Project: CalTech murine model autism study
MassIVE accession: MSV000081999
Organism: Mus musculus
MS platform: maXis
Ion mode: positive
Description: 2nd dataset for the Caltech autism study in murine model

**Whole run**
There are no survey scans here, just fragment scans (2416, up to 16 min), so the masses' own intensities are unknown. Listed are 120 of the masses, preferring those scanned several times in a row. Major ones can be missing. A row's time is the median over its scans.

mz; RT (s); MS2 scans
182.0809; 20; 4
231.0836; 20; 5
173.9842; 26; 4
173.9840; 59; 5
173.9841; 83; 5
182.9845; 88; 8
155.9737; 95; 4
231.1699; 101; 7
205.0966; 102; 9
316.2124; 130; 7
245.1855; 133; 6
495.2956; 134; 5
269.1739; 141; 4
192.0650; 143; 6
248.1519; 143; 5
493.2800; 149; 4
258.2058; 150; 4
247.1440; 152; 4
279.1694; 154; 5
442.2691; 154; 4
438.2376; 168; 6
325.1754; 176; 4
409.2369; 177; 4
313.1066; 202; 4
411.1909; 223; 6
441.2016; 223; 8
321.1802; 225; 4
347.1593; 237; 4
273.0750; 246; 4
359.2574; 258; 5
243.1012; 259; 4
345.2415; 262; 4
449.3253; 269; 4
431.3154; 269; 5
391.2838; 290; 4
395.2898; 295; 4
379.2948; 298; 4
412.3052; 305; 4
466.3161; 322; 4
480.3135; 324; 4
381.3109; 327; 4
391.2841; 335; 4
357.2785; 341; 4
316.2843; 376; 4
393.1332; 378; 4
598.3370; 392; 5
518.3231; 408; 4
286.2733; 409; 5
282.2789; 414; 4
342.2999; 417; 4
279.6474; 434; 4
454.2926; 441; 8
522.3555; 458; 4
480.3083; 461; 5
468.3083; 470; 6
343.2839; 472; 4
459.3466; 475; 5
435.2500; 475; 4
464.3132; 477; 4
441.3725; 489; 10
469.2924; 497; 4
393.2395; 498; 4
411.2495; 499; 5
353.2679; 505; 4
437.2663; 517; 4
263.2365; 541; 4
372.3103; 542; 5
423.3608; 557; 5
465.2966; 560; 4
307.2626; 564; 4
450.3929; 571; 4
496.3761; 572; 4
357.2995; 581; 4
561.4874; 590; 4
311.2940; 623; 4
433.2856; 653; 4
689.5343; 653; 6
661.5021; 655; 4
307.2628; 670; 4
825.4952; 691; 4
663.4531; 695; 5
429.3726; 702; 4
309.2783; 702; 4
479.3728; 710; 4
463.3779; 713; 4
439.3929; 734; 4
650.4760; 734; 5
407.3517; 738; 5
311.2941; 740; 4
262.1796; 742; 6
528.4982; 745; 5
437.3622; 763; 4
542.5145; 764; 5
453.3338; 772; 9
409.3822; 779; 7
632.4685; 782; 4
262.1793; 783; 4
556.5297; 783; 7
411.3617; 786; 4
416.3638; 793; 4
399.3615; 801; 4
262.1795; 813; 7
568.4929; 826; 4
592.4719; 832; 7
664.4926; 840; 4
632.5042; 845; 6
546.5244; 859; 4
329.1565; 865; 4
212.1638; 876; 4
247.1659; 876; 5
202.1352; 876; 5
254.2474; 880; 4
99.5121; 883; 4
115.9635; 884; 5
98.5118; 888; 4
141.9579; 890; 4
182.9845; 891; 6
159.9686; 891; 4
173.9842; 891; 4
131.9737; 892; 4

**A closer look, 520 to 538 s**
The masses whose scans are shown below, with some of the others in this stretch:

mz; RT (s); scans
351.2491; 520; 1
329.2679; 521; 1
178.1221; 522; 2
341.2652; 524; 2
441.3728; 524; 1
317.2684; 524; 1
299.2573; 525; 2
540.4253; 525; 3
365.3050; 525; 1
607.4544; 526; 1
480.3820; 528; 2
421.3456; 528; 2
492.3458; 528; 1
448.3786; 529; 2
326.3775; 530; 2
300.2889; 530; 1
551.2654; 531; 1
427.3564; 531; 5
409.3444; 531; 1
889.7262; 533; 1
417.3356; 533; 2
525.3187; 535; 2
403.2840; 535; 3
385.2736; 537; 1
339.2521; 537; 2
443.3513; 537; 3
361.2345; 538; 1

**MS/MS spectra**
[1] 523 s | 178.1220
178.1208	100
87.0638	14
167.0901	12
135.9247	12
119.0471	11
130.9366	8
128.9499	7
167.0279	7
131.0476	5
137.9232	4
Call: Tentative composition C11H16NO+. A better scan would help confirm this.

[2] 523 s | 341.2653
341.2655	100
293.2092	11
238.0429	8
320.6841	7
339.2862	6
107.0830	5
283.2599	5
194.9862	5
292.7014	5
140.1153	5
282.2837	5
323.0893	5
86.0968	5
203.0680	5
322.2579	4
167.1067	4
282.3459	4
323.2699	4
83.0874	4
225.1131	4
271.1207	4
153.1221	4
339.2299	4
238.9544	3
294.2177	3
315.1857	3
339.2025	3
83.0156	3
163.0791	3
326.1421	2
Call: Fragments with one fitting formula: 86.0968 C5H12N+. Often a marker: 86.0968 (leucine or isoleucine immonium); isomers are possible.

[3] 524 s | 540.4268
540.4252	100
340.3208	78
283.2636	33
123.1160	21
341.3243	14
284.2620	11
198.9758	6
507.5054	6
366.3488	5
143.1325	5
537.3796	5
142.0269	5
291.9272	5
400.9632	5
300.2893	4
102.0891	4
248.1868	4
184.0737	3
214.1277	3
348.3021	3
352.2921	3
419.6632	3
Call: Likely formula C31H57NO6 ([M+H]+, ion C31H58NO6+).
Peak assignments:
  540.4252 = precursor
  340.3208 = C21H42NO2+
  300.2893 = C18H38NO2+
  283.2636 = C18H35O2+
  123.1160 = C9H15+
Possible structures for C31H57NO6 [M+H]+ (probability):
  23% CCCCCCCCCCCCCCCC(=O)OCCN1C(C)(C)CC(OC(=O)CCC(=O)O)CC1(C)C (in silico)
  77% something else

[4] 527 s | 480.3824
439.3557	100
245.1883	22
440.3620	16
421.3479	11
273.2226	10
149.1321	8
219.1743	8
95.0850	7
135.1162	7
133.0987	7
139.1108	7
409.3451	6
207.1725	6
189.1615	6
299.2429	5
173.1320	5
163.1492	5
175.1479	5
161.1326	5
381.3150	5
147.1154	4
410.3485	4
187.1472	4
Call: Tentative composition C32H50NO2+. This ion alone may not settle the call.
Peak assignments:
  439.3557 = C30H47O2+ loss of C2H3N
  409.3451 = C29H45O+ loss of C3H5NO
  381.3150 = C27H41O+ loss of C5H9NO
  219.1743 = C15H23O+
  187.1472 = C14H19+
  175.1479 = C13H19+
  173.1320 = C13H17+
  161.1326 = C12H17+
  149.1321 = C11H17+
  139.1108 = C9H15O+
  135.1162 = C10H15+
  95.0850 = C7H11+

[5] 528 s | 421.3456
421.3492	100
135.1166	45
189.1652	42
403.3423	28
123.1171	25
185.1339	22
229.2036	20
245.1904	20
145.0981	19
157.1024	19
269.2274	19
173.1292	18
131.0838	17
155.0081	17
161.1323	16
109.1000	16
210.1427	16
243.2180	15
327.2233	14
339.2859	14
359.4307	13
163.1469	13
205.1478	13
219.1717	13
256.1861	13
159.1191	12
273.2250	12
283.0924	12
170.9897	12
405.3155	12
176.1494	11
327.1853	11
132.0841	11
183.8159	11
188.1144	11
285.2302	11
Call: Fragments with one fitting formula: 161.1323 C12H17+, 135.1166 C10H15+, 123.1171 C9H15+.

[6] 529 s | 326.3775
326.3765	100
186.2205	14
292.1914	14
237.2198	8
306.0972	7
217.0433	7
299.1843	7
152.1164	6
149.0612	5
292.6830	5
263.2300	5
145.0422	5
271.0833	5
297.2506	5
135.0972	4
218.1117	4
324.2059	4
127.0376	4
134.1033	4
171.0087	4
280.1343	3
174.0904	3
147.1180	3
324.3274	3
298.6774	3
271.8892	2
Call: Ion formula C22H48N+; adduct and structure open.

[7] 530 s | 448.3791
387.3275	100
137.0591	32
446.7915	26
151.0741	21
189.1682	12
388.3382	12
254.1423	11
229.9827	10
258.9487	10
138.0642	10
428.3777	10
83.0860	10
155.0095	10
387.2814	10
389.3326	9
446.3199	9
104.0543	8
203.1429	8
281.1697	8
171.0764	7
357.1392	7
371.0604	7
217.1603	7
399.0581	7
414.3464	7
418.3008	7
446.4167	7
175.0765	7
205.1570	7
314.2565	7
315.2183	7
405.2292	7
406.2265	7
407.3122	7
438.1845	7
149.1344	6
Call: Tentative composition C28H50NO3+. A better scan would help confirm this.

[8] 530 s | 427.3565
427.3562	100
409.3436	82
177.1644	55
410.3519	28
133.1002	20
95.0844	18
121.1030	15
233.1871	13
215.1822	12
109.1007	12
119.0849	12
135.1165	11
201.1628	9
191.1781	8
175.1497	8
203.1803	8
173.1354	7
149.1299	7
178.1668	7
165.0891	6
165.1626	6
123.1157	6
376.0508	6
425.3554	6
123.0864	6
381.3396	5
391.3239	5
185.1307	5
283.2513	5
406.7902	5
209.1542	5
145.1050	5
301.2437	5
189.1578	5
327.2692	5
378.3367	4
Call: Ion formula C29H47O2+; adduct and structure open.

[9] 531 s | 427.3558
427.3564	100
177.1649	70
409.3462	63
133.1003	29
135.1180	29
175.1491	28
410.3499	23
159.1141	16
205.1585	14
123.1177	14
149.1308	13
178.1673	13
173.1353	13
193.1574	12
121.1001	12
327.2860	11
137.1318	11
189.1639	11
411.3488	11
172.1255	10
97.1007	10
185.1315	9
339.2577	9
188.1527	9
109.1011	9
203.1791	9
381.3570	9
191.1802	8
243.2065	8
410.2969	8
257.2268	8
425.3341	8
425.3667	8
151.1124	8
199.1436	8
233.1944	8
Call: Ion formula C29H47O2+; adduct and structure open.

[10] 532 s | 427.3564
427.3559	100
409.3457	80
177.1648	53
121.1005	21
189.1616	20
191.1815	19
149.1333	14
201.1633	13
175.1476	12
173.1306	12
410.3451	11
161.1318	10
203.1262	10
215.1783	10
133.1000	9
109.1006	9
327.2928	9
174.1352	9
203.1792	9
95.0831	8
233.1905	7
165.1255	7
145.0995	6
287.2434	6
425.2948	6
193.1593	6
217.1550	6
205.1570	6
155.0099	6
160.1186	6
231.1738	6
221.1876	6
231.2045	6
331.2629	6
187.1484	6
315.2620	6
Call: Tentative composition C29H47O2+. A better scan would help confirm this.
Peak assignments:
  427.3559 = precursor
  409.3457 = C29H45O+ loss of H2O
  331.2629 = C22H35O2+ loss of C7H12
  231.1738 = C16H23O+ loss of C13H24O
  215.1783 = C16H23+
  203.1792 = C15H23+
  201.1633 = C15H21+
  187.1484 = C14H19+
  175.1476 = C13H19+
  161.1318 = C12H17+
  133.1000 = C10H13+
  121.1005 = C9H13+
  109.1006 = C8H13+
Possible structures for C29H46O2 [M+H]+ (probability):
  15% CC(C)=CCCC(C)C1CCC2C3=C(CCC21C)C1(C)CCC(O)C(C)(C=O)C1CC3
  5% CC1(C)CCC2(O)CCC3(C)C(=CCC4C5(C)CCC(=O)C(C)(C)C5CCC43C)C2C1
  3% CC1C(O)CCC2(C)C1CCC1(C)C2CC=C2C3CC(C)(C)CCC3(C=O)CCC21C
  77% something else

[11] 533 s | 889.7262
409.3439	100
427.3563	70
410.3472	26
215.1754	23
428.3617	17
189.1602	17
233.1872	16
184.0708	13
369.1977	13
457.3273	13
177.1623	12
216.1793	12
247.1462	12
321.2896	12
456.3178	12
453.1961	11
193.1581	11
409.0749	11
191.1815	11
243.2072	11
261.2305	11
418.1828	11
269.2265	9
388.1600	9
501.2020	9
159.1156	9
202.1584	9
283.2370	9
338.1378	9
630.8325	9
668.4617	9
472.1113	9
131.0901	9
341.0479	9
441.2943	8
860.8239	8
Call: Tentative composition C58H97O6+.

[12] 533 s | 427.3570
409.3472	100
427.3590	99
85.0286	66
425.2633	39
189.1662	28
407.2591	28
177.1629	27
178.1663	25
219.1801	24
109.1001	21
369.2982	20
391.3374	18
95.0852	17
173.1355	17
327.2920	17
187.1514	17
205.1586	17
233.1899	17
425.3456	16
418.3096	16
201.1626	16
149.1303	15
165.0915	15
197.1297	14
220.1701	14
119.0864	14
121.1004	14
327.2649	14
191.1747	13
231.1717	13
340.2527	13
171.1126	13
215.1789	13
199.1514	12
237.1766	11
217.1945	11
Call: Precursor loses H2O to 409.3472. Fragments with one fitting formula: 171.1126 C8H15N2O2+, 121.1004 C9H13+, 95.0852 C7H11+, 85.0286 C4H5O2+.

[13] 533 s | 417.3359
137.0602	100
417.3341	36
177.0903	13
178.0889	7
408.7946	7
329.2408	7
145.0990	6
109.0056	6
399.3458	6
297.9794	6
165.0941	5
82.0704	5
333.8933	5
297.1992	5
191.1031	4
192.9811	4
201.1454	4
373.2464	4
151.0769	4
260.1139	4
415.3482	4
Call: Likely formula C27H44O3 ([M+H]+, ion C27H45O3+).
Peak assignments:
  417.3341 = precursor
  177.0903 = C11H13O2+
  137.0602 = C8H9O2+

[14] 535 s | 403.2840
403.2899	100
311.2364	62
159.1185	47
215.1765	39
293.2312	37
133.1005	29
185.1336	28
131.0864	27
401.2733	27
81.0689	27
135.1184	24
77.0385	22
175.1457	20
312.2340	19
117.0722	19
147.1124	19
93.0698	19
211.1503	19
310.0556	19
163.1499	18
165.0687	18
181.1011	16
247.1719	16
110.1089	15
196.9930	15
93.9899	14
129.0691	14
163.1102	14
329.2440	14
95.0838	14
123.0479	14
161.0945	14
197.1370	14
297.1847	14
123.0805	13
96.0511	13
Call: Fragments with one fitting formula: 147.1124 C6H15N2O2+, 133.1005 C10H13+, 129.0691 C10H9+, 123.0805 C8H11O+, 93.0698 C7H9+, 77.0385 C6H5+.

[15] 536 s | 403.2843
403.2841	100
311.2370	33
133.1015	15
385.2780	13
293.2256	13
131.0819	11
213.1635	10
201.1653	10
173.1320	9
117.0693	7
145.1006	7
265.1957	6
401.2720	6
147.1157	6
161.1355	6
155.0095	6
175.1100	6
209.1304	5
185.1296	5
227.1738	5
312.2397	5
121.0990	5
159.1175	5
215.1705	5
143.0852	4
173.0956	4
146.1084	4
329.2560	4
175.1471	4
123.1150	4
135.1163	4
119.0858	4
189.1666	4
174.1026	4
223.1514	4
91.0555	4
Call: Tentative composition C25H39O4+.

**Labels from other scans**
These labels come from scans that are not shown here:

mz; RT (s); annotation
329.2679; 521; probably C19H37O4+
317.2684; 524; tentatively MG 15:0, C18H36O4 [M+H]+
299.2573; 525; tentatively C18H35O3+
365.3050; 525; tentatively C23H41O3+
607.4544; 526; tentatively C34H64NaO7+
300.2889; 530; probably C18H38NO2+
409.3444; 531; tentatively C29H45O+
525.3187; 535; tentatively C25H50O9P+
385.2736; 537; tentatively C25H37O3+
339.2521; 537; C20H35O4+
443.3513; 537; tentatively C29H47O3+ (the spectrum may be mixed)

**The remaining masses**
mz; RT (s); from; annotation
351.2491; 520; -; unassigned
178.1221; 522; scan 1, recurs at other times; tentatively C11H16NO+ (perhaps background, or a peak's tail)
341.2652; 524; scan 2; unassigned
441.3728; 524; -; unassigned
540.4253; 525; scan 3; probably C31H57NO6 [M+H]+
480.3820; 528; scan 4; tentatively C32H50NO2+
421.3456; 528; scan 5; unassigned
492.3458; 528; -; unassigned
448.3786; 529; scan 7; tentatively C28H50NO3+
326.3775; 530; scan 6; probably C22H48N+
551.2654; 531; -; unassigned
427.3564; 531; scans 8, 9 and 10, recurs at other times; probably C29H47O2+ (perhaps background, or a peak's tail)
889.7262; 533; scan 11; tentatively C58H97O6+
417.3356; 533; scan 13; probably C27H44O3 [M+H]+
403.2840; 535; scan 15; tentatively C25H39O4+
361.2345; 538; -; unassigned